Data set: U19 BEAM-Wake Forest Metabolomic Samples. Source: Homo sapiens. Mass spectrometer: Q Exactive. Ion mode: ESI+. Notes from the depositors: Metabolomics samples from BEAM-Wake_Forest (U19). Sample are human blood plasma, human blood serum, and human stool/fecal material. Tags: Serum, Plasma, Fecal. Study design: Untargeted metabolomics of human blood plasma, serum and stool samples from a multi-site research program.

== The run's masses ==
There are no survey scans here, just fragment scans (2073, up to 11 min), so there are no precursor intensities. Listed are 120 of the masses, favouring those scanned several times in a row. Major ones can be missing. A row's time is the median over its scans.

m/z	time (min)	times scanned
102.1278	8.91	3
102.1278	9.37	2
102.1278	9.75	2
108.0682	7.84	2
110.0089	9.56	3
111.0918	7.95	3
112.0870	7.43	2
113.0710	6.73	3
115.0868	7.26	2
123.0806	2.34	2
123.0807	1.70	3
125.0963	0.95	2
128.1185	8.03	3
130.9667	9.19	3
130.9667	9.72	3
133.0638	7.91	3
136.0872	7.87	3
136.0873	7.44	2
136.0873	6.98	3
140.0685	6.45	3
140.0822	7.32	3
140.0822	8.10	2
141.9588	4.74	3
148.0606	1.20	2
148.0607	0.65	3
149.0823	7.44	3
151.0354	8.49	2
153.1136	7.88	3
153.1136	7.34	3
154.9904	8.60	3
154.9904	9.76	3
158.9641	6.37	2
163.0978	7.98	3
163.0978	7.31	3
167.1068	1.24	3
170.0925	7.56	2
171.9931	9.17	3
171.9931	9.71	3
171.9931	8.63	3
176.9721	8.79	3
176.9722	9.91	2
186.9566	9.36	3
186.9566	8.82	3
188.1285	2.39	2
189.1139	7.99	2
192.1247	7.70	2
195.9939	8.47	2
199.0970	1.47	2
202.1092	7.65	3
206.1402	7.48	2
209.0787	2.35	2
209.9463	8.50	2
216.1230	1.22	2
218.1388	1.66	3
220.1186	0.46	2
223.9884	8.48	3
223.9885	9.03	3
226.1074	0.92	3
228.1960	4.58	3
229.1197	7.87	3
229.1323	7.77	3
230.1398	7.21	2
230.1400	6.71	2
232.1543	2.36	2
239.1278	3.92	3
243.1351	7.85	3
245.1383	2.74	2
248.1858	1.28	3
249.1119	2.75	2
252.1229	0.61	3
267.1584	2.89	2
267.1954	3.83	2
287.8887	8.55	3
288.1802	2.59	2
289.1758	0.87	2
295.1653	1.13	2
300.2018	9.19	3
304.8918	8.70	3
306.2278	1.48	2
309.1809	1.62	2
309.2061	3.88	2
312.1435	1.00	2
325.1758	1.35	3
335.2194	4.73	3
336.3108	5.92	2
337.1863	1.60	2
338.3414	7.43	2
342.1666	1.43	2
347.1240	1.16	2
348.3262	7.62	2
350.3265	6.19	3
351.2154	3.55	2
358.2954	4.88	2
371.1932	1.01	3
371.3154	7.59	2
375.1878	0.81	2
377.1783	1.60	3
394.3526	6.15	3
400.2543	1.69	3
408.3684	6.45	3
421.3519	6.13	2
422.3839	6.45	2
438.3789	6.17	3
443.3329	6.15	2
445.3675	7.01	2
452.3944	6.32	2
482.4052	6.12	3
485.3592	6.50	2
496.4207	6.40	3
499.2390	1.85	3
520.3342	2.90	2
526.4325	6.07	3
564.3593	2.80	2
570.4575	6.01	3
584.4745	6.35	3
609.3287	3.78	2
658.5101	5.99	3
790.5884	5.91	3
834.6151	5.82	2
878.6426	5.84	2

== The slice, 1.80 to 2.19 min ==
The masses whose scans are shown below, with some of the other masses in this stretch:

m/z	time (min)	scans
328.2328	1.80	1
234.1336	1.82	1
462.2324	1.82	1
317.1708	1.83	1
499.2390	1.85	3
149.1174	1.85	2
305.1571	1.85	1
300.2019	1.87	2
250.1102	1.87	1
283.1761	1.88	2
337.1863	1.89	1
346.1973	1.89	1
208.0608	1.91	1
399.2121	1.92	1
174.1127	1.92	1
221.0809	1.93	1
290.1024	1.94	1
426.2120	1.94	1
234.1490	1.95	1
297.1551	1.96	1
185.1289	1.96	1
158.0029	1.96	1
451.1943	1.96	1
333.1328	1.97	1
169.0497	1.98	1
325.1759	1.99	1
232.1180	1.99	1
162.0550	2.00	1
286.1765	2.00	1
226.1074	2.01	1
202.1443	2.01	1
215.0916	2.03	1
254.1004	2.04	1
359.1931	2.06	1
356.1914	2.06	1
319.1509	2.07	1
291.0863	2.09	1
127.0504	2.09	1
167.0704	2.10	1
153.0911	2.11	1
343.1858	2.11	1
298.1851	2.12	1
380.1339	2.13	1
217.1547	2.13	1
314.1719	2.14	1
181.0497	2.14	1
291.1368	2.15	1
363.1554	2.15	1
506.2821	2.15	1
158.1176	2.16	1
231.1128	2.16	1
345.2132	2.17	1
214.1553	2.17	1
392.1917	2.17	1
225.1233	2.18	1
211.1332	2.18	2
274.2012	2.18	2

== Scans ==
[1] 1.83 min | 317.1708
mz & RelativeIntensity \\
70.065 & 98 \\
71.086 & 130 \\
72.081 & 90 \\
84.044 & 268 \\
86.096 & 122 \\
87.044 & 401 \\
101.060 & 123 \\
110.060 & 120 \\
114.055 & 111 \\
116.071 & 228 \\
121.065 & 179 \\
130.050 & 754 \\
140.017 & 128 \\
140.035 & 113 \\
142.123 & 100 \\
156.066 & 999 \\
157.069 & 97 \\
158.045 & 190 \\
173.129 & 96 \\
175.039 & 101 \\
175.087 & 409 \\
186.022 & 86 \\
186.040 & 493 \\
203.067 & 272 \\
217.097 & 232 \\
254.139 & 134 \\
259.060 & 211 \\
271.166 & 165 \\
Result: Ion C14H25N2O6+, likely [M+H]+ of C14H24N2O6; structure open. Estimated probability 0.91.
Assigned peaks:
- m/z 70.065 C4H8N+
- m/z 71.086 C5H11+
- m/z 72.081 C4H10N+
- m/z 84.044 C4H6NO+
- m/z 86.096 C5H12N+
- m/z 87.044 C4H7O2+
- m/z 101.060 C5H9O2+
- m/z 110.060 C6H8NO+
- m/z 114.055 C5H8NO2+
- m/z 116.071 C5H10NO2+
- m/z 121.065 C8H9O+ loss of C6H16N2O5
- m/z 130.050 C5H8NO3+ loss of C9H17NO3
- m/z 140.035 C6H6NO3+ loss of C8H19NO3
- m/z 142.123 C8H16NO+ loss of C6H9NO5
- m/z 156.066 C7H10NO3+ loss of C7H15NO3
- m/z 158.045 C6H8NO4+ loss of C8H17NO2
- m/z 173.129 C8H17N2O2+ loss of C6H8O4
- m/z 186.040 C7H8NO5+ loss of C7H17NO
- m/z 203.067 C7H11N2O5+ loss of C7H14O
- m/z 217.097 C12H13N2O2+
- m/z 254.139 C13H20NO4+ loss of CH5NO2
- m/z 271.166 C13H23N2O4+ loss of CH2O2

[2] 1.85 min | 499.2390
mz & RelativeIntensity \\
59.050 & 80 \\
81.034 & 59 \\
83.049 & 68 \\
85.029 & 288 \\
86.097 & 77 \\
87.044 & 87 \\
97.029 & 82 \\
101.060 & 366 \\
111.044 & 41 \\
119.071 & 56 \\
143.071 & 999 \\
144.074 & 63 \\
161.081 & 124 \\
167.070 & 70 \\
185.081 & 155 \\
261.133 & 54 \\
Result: The ion is C21H39O13+. Estimated probability 0.94.
Assigned peaks:
- m/z 59.050 C3H7O+
- m/z 81.034 C5H5O+
- m/z 83.049 C5H7O+
- m/z 85.029 C4H5O2+
- m/z 87.044 C4H7O2+
- m/z 97.029 C5H5O2+
- m/z 101.060 C5H9O2+
- m/z 111.044 C6H7O2+
- m/z 119.071 C5H11O3+
- m/z 143.071 C7H11O3+
- m/z 161.081 C7H13O4+
- m/z 167.070 C9H11O3+
- m/z 185.081 C9H13O4+
- m/z 261.133 C12H21O6+

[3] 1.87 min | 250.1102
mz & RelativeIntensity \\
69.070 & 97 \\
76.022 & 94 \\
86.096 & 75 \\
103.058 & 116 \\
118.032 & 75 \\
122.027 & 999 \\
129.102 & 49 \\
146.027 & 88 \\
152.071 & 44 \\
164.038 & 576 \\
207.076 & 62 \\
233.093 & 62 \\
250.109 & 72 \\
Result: Ion C10H20NO4S+, likely [M+H]+ of C10H19NO4S; structure open. Estimated probability 0.94.
Ranked candidates for C10H19NO4S [M+H]+:
- N-acetylfelinine*, CC(=O)NC(CSC(C)(C)CCO)C(=O)O (17%)
- CC(=O)NC(CSCCC(C)(C)O)C(=O)O (4%)
- other (79%)
Assigned peaks:
- m/z 69.070 C5H9+ loss of C5H11NO4S
- m/z 76.022 C2H6NS+ loss of C8H14O4
- m/z 86.096 C5H12N+ loss of C5H8O4S
- m/z 103.058 C5H11S+ loss of C5H9NO4
- m/z 118.032 C4H8NOS+ loss of C6H12O3
- m/z 122.027 C3H8NO2S+ loss of C7H12O2
- m/z 146.027 C5H8NO2S+ loss of C5H12O2
- m/z 152.071 C8H10NO2+
- m/z 164.038 C5H10NO3S+ loss of C5H10O
- m/z 250.109 precursor

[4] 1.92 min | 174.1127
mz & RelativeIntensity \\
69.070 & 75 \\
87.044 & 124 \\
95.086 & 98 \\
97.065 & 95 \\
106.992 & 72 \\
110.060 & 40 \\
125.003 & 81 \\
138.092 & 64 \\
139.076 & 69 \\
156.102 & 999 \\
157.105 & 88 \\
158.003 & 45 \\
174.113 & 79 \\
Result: The ion is C8H16NO3+. Estimated probability 0.94.
Assigned peaks:
- m/z 69.070 C5H9+ loss of C3H7NO3
- m/z 87.044 C4H7O2+ loss of C4H9NO
- m/z 95.086 C7H11+ loss of CH5NO3
- m/z 97.065 C6H9O+ loss of C2H7NO2
- m/z 110.060 C6H8NO+
- m/z 138.092 C8H12NO+ loss of 2 H2O
- m/z 139.076 C8H11O2+ loss of H2O + NH3
- m/z 156.102 C8H14NO2+ loss of H2O
- m/z 174.113 precursor

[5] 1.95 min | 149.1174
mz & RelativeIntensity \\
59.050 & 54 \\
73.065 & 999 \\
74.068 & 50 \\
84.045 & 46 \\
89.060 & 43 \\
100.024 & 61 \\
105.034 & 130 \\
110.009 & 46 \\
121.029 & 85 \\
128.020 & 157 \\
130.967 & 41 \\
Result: Ion C7H17O3+, likely [M+H]+ of C7H16O3; structure open. Estimated probability 0.95.
Assigned peaks:
- m/z 59.050 C3H7O+ loss of C4H10O2
- m/z 73.065 C4H9O+ loss of C3H8O2
- m/z 89.060 C4H9O2+ loss of C3H8O

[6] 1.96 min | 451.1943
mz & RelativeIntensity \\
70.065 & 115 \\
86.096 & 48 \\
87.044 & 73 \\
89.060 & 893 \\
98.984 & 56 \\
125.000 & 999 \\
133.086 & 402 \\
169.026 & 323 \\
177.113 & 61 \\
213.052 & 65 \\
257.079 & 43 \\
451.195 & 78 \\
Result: Low-mass fragments fit 133.086 C6H13O3+, 89.060 C4H9O2+, 87.044 C4H7O2+, 70.065 C4H8N+. Possible markers: 133.086 (polyethylene glycol unit), 89.060 (polyethylene glycol unit).

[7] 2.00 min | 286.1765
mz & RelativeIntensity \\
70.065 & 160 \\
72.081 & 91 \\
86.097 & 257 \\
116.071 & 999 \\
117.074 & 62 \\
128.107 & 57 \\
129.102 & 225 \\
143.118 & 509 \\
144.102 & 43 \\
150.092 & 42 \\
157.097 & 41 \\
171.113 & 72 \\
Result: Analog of Leucylproline (CC(C)CC(N)C(=O)N1CCCC1C(=O)O); mass difference +57.0215, +C2H3NO. Formula C13H23N3O4, [M+H]+. Treat the relationship as a lead only.
Assigned peaks:
- m/z 70.065 C4H8N+
- m/z 72.081 C4H10N+
- m/z 86.097 C5H12N+
- m/z 116.071 C5H10NO2+ loss of C8H14N2O2
- m/z 129.102 C6H13N2O+ loss of C7H11NO3
- m/z 143.118 C7H15N2O+ loss of C6H9NO3
- m/z 150.092 C9H12NO+ loss of C4H12N2O3

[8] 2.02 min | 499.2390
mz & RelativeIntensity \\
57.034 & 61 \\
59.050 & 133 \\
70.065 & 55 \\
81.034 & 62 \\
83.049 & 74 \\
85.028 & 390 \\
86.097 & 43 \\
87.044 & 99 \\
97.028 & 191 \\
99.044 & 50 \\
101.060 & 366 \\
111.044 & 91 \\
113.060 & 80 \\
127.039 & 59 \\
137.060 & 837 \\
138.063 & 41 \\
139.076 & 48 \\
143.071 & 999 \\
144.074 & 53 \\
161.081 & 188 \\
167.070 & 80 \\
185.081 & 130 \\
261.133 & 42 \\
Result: The ion is C21H39O13+. Estimated probability 0.94.
Assigned peaks:
- m/z 57.034 C3H5O+
- m/z 59.050 C3H7O+
- m/z 81.034 C5H5O+
- m/z 83.049 C5H7O+
- m/z 85.028 C4H5O2+
- m/z 87.044 C4H7O2+
- m/z 97.028 C5H5O2+
- m/z 99.044 C5H7O2+
- m/z 101.060 C5H9O2+
- m/z 111.044 C6H7O2+
- m/z 113.060 C6H9O2+
- m/z 127.039 C6H7O3+
- m/z 137.060 C8H9O2+
- m/z 139.076 C8H11O2+
- m/z 143.071 C7H11O3+
- m/z 161.081 C7H13O4+
- m/z 167.070 C9H11O3+
- m/z 185.081 C9H13O4+
- m/z 261.133 C12H21O6+

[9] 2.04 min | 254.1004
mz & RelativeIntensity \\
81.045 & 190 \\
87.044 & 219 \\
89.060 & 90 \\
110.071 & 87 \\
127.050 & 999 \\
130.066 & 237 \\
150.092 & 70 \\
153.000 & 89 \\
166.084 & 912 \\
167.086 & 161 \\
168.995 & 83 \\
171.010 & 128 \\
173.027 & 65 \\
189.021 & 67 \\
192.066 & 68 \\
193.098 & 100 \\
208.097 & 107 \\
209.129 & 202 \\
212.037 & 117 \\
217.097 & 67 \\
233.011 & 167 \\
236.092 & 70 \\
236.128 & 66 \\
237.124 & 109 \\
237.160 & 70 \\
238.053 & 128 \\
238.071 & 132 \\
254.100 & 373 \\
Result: Ion formula probably C10H17NNaO5+. This ion alone may not settle the call.

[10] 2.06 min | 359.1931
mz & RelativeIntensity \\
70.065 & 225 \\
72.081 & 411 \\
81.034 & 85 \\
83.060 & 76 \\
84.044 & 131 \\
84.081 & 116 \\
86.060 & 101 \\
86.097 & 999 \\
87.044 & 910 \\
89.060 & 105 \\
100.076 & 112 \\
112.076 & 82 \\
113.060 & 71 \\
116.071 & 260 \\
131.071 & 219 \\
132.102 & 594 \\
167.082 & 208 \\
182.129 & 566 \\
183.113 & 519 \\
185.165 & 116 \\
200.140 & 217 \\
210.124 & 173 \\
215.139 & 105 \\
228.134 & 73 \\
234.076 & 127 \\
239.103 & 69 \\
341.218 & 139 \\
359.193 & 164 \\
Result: Ion C15H27N4O6+, likely [M+H]+ of C15H26N4O6; structure open. Estimated probability 0.93.
Assigned peaks:
- m/z 70.065 C4H8N+
- m/z 72.081 C4H10N+
- m/z 81.034 C5H5O+
- m/z 83.060 C4H7N2+
- m/z 84.044 C4H6NO+
- m/z 84.081 C5H10N+
- m/z 86.060 C4H8NO+
- m/z 86.097 C5H12N+
- m/z 87.044 C4H7O2+
- m/z 89.060 C4H9O2+
- m/z 100.076 C5H10NO+
- m/z 112.076 C6H10NO+
- m/z 113.060 C6H9O2+
- m/z 116.071 C5H10NO2+
- m/z 131.071 C6H11O3+
- m/z 132.102 C6H14NO2+
- m/z 167.082 C8H11N2O2+ loss of C7H16N2O4
- m/z 182.129 C9H16N3O+ loss of C6H11NO5
- m/z 183.113 C9H15N2O2+ loss of C6H12N2O4
- m/z 185.165 C10H21N2O+ loss of C5H6N2O5
- m/z 200.140 C9H18N3O2+ loss of C6H9NO4
- m/z 210.124 C10H16N3O2+ loss of C5H11NO4
- m/z 215.139 C10H19N2O3+ loss of C5H8N2O3
- m/z 228.134 C10H18N3O3+ loss of C5H9NO3
- m/z 234.076 C12H12NO4+
- m/z 239.103 C11H15N2O4+ loss of C4H12N2O2
- m/z 359.193 precursor

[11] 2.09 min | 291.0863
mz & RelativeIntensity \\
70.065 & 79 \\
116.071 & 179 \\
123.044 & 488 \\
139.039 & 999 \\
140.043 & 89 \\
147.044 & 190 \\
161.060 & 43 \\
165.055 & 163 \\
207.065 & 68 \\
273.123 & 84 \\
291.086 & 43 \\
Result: Likely epicatechin, Oc1cc(O)c2c(c1)OC(c1ccc(O)c(O)c1)C(O)C2 (C15H14O6, [M+H]+). Estimated probability 0.81.
Ranked candidates for C15H14O6 [M+H]+:
- epicatechin, Oc1cc(O)c2c(c1)OC(c1ccc(O)c(O)c1)C(O)C2 (81%)
- other (19%)
Assigned peaks:
- m/z 123.044 C7H7O2+ loss of C8H8O4
- m/z 139.039 C7H7O3+ loss of C8H8O3
- m/z 147.044 C9H7O2+ loss of C6H8O4
- m/z 161.060 C10H9O2+ loss of C5H6O4
- m/z 165.055 C9H9O3+ loss of C6H6O3
- m/z 207.065 C11H11O4+ loss of C4H4O2
- m/z 291.086 precursor

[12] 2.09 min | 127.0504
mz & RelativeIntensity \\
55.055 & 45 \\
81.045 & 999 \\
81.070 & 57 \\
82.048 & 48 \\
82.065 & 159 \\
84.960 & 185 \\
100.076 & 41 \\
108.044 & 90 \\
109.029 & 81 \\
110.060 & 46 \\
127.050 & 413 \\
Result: Tentatively 4-imidazoleacetic acid, O=C(O)Cc1cnc[nH]1 or a related isomer (C5H6N2O2, [M+H]+). Estimated probability 0.57.
Ranked candidates for C5H6N2O2 [M+H]+:
- 4-imidazoleacetic acid, O=C(O)Cc1cnc[nH]1 (28%)
- other (72%)
Assigned peaks:
- m/z 55.055 C4H7+ loss of CN2O2
- m/z 81.045 C4H5N2+ loss of CH2O2
- m/z 127.050 precursor

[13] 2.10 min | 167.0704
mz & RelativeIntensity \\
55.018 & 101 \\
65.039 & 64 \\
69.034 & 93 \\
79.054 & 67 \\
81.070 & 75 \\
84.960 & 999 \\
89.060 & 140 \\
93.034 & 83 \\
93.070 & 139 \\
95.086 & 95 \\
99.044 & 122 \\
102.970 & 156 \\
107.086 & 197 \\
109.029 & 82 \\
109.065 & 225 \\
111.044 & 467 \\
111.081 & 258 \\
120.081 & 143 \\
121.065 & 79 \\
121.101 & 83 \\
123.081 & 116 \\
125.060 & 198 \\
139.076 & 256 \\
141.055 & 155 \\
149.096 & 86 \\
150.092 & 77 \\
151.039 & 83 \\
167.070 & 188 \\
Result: Precursor loses CO to 139.076, C2H2O to 125.060, CO2 to 123.081, C2H2O3 to 93.070. Low-mass fragments fit 141.055 C7H9O3+, 139.076 C8H11O2+, 125.060 C7H9O2+, 123.081 C8H11O+, 121.065 C8H9O+, 111.081 C7H11O+, 111.044 C6H7O2+, 109.065 C7H9O+, 109.029 C6H5O2+, 107.086 C8H11+, 99.044 C5H7O2+, 95.086 C7H11+, 93.070 C7H9+, 93.034 C6H5O+, 89.060 C4H9O2+, 81.070 C6H9+, 79.054 C6H7+, 69.034 C4H5O+, 65.039 C5H5+, 55.018 C3H3O+.

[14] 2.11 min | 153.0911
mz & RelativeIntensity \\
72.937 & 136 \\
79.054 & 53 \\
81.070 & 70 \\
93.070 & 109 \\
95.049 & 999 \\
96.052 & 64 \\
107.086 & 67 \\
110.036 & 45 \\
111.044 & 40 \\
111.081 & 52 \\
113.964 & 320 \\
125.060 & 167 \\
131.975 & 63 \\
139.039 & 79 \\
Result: Ion C9H13O2+, likely [M+H]+ of C9H12O2; structure open. Estimated probability 0.90.
Assigned peaks:
- m/z 79.054 C6H7+ loss of C3H6O2
- m/z 81.070 C6H9+ loss of C3H4O2
- m/z 93.070 C7H9+ loss of C2H4O2
- m/z 95.049 C6H7O+ loss of C3H6O
- m/z 107.086 C8H11+ loss of CH2O2
- m/z 111.044 C6H7O2+ loss of C3H6
- m/z 111.081 C7H11O+ loss of C2H2O
- m/z 125.060 C7H9O2+ loss of C2H4

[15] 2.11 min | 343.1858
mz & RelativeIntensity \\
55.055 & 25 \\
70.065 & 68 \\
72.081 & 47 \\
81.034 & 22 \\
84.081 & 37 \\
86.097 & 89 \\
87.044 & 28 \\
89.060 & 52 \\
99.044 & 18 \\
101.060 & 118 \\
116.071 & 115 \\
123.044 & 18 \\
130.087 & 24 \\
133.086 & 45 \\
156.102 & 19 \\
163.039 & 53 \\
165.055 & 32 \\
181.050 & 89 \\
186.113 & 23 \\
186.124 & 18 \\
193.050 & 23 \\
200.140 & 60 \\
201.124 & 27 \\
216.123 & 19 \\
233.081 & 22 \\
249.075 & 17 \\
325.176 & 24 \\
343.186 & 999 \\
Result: Ion formula probably C16H27N2O6+. This scan alone may not settle the call. Estimated probability 0.81.
Assigned peaks:
- m/z 55.055 C4H7+
- m/z 70.065 C4H8N+
- m/z 72.081 C4H10N+
- m/z 81.034 C5H5O+
- m/z 84.081 C5H10N+
- m/z 86.097 C5H12N+
- m/z 87.044 C4H7O2+
- m/z 89.060 C4H9O2+
- m/z 99.044 C5H7O2+
- m/z 101.060 C5H9O2+
- m/z 116.071 C5H10NO2+
- m/z 123.044 C7H7O2+
- m/z 130.087 C6H12NO2+
- m/z 133.086 C6H13O3+
- m/z 156.102 C8H14NO2+ loss of C8H13NO4
- m/z 163.039 C9H7O3+
- m/z 165.055 C9H9O3+ loss of C7H18N2O3
- m/z 181.050 C9H9O4+ loss of C7H18N2O2
- m/z 186.113 C9H16NO3+ loss of C7H11NO3
- m/z 201.124 C9H17N2O3+ loss of C7H10O3
- m/z 216.123 C10H18NO4+ loss of C6H9NO2
- m/z 233.081 C13H13O4+
- m/z 325.176 C16H25N2O5+ loss of H2O
- m/z 343.186 precursor

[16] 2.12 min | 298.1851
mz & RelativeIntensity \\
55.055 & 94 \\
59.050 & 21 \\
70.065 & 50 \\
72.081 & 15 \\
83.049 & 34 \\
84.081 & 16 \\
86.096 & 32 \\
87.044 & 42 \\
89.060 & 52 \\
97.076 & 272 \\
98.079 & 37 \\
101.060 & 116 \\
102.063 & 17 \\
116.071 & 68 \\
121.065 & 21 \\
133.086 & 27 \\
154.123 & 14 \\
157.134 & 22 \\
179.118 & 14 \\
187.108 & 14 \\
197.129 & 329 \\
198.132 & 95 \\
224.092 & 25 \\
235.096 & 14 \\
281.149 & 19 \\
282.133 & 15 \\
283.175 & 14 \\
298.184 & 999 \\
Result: Low-mass fragments fit 157.134 C8H17N2O+, 133.086 C6H13O3+, 121.065 C8H9O+, 116.071 C5H10NO2+, 101.060 C5H9O2+, 97.076 C5H9N2+, 89.060 C4H9O2+, 87.044 C4H7O2+, 86.096 C5H12N+, 83.049 C5H7O+, 70.065 C4H8N+, 59.050 C3H7O+, 55.055 C4H7+. Possible markers: 89.060 (polyethylene glycol unit), 70.065 (proline immonium).

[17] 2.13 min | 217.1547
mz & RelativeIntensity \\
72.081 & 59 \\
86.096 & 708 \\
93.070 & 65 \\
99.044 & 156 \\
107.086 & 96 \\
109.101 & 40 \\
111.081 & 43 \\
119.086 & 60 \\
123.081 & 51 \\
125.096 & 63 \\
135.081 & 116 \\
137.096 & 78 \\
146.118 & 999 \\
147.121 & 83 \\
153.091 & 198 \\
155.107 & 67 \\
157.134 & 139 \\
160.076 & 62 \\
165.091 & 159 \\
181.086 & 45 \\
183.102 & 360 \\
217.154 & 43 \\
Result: Ion C10H21N2O3+, likely [M+H]+ of C10H20N2O3; structure open. Estimated probability 0.80.
Assigned peaks:
- m/z 72.081 C4H10N+ loss of C6H11NO3
- m/z 86.096 C5H12N+ loss of C5H9NO3
- m/z 93.070 C7H9+
- m/z 99.044 C5H7O2+ loss of C5H14N2O
- m/z 107.086 C8H11+
- m/z 109.101 C8H13+ loss of C2H8N2O3
- m/z 111.081 C7H11O+ loss of C3H10N2O2
- m/z 119.086 C9H11+
- m/z 123.081 C8H11O+
- m/z 125.096 C8H13O+ loss of C2H8N2O2
- m/z 135.081 C9H11O+
- m/z 137.096 C9H13O+
- m/z 146.118 C7H16NO2+ loss of C3H5NO
- m/z 153.091 C9H13O2+
- m/z 155.107 C9H15O2+ loss of CH6N2O
- m/z 157.134 C8H17N2O+ loss of C2H4O2
- m/z 217.154 precursor

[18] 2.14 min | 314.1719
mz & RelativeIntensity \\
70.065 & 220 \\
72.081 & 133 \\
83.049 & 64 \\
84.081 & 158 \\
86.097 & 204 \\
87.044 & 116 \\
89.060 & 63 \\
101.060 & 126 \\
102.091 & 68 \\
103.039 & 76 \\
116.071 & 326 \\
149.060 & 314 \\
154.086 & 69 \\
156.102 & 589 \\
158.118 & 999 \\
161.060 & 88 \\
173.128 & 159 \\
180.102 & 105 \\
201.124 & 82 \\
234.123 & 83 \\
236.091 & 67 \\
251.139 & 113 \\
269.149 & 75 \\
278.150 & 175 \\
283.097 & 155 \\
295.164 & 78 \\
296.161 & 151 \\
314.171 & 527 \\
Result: Precursor loses H2O to 296.161, 2 H2O to 278.150. Low-mass fragments fit 173.128 C8H17N2O2+, 158.118 C8H16NO2+, 156.102 C8H14NO2+, 154.086 C8H12NO2+, 116.071 C5H10NO2+, 103.039 C4H7O3+, 102.091 C5H12NO+, 101.060 C5H9O2+, 89.060 C4H9O2+, 87.044 C4H7O2+, 86.097 C5H12N+, 84.081 C5H10N+, 83.049 C5H7O+, 72.081 C4H10N+, 70.065 C4H8N+. Possible markers: 86.097 (leucine or isoleucine immonium), 84.081 (lysine or pipecolate immonium), 70.065 (proline immonium). Candidate ion formulas, none certain: C14H24N3O5+ 0.48.

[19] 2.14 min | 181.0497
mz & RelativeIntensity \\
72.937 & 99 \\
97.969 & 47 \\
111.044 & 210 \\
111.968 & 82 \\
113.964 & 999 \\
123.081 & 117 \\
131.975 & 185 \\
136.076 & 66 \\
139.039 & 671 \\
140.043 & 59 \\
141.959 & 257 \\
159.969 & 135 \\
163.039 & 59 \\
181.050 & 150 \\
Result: Ion C9H9O4+, likely [M+H]+ of C9H8O4; structure open. Much of the strong signal is not assigned to this ion.

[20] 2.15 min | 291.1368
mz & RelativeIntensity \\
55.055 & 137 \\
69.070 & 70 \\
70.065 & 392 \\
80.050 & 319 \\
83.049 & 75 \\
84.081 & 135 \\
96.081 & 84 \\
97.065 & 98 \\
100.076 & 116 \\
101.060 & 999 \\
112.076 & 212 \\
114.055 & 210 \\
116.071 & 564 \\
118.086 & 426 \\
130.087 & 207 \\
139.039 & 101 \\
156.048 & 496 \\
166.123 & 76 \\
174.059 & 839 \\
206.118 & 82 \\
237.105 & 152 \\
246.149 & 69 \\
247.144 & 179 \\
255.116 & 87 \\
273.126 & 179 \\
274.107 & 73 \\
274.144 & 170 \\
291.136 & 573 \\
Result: Precursor loses H2O to 273.126, 3 H2O to 237.105. Candidate ion formulas, none certain: C12H23N2O4S+ 0.90. If right, neutral C12H22N2O4S, [M+H]+. If C12H23N2O4S+: assigned product ions: 273.126 C12H21N2O3S+, 255.116 C12H19N2O2S+, 206.118 C12H16NO2+, 174.059 C7H12NO2S+, 166.123 C10H16NO+, 156.048 C7H10NOS+, 139.039 C7H7O3+, 130.087 C6H12NO2+, 118.086 C5H12NO2+, 116.071 C5H10NO2+, 114.055 C5H8NO2+, 112.076 C6H10NO+, 101.060 C5H9O2+, 100.076 C5H10NO+, 97.065 C6H9O+, 96.081 C6H10N+, 84.081 C5H10N+, 83.049 C5H7O+, 80.050 C5H6N+, 70.065 C4H8N+, 69.070 C5H9+, 55.055 C4H7+.

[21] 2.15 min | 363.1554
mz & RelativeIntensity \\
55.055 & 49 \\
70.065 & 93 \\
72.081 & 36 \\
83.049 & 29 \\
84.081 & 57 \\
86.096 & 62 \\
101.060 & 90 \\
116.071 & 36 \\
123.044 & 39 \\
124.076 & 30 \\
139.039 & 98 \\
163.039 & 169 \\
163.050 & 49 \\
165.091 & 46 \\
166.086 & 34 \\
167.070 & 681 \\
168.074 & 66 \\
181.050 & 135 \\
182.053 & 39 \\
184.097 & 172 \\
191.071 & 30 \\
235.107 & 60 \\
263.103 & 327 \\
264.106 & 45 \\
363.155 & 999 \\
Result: Candidate ion formulas, none certain: C18H23N2O6+ 0.68. If right, neutral C18H22N2O6, [M+H]+. If C18H23N2O6+: assigned ions: 263.103 C13H15N2O4+, 235.107 C12H15N2O3+, 191.071 C11H11O3+, 184.097 C9H14NO3+, 181.050 C9H9O4+, 167.070 C9H11O3+, 166.086 C9H12NO2+, 165.091 C10H13O2+, 163.050 C8H7N2O2+, 163.039 C9H7O3+, 139.039 C7H7O3+, 124.076 C7H10NO+, 123.044 C7H7O2+, 116.071 C5H10NO2+, 101.060 C5H9O2+, 86.096 C5H12N+, 84.081 C5H10N+, 83.049 C5H7O+, 72.081 C4H10N+, 70.065 C4H8N+, 55.055 C4H7+.

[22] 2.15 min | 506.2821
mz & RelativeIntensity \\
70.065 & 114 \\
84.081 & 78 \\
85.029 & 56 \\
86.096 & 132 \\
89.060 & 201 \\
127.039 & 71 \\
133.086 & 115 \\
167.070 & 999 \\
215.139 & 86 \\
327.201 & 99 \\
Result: Ion formula probably C21H40N5O9+. This ion alone may not settle the call. Estimated probability 0.87.
Assigned peaks:
- m/z 70.065 C4H8N+
- m/z 84.081 C5H10N+
- m/z 85.029 C4H5O2+
- m/z 86.096 C5H12N+
- m/z 89.060 C4H9O2+
- m/z 127.039 C6H7O3+
- m/z 133.086 C6H13O3+
- m/z 167.070 C9H11O3+
- m/z 215.139 C10H19N2O3+
- m/z 327.201 C14H31O8+ loss of C7H9N5O

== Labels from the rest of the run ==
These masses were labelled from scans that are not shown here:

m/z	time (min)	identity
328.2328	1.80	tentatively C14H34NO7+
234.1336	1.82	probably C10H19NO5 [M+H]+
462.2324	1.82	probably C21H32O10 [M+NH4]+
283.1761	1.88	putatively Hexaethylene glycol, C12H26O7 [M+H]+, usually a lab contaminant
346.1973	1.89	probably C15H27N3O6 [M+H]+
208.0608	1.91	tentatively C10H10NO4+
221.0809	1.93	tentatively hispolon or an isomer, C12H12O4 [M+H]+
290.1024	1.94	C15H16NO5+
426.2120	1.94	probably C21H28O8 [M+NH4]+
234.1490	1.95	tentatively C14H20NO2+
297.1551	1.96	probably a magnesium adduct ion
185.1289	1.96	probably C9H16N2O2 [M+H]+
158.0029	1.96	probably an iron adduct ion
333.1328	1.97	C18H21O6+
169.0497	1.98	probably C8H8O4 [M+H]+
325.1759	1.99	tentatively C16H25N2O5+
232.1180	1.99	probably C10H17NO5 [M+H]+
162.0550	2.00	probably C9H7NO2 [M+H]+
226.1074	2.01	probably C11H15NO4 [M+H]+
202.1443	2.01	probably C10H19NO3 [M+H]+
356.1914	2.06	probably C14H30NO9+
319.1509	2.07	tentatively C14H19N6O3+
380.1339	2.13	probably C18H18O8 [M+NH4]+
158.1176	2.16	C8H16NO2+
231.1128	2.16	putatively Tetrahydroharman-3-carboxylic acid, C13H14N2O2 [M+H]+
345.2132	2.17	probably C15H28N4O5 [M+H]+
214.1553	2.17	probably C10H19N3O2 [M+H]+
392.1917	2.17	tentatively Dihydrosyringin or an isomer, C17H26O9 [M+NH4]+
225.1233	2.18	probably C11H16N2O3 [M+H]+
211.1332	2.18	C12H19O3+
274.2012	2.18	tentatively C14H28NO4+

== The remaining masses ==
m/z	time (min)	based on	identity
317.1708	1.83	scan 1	probably C14H24N2O6 [M+H]+
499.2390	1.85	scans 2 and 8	C21H39O13+
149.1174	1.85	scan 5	probably C7H16O3 [M+H]+
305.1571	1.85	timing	probably [M+Na]+ of the molecule that gives 283.1761 (putatively Hexaethylene glycol), usually a lab contaminant
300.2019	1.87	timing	probably [M+NH4]+ of the molecule that gives 283.1761 (putatively Hexaethylene glycol), usually a lab contaminant
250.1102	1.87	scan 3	probably C10H19NO4S [M+H]+
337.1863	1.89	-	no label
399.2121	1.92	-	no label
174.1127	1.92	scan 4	C8H16NO3+
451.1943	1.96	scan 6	no label
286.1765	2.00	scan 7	probably C13H23N3O4 [M+H]+
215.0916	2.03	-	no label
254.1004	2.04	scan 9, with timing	probably [M+Na]+ of the molecule that gives 232.1180 (C10H17NO5)
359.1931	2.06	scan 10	probably C15H26N4O6 [M+H]+
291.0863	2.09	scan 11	likely epicatechin, C15H14O6 [M+H]+
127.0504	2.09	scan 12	tentatively 4-imidazoleacetic acid or an isomer, C5H6N2O2 [M+H]+
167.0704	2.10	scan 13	no label
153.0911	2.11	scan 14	probably C9H12O2 [M+H]+
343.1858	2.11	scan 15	tentatively C16H27N2O6+
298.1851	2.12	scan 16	no label
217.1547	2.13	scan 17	probably C10H20N2O3 [M+H]+
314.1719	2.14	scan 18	no label
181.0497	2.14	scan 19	probably C9H8O4 [M+H]+ (the spectrum may be mixed)
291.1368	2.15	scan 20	no label
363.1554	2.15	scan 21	no label
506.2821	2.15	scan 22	tentatively C21H40N5O9+

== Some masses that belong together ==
- At 1.88 min, 3 masses probably come from one molecule, putatively Hexaethylene glycol (C12H26O7), usually a lab contaminant: 283.1761 [M+H]+, 305.1571 [M+Na]+ and 300.2019 [M+NH4]+.
- At 1.99 min, 2 masses probably come from one molecule, C10H17NO5: 232.1180 [M+H]+ and 254.1004 [M+Na]+.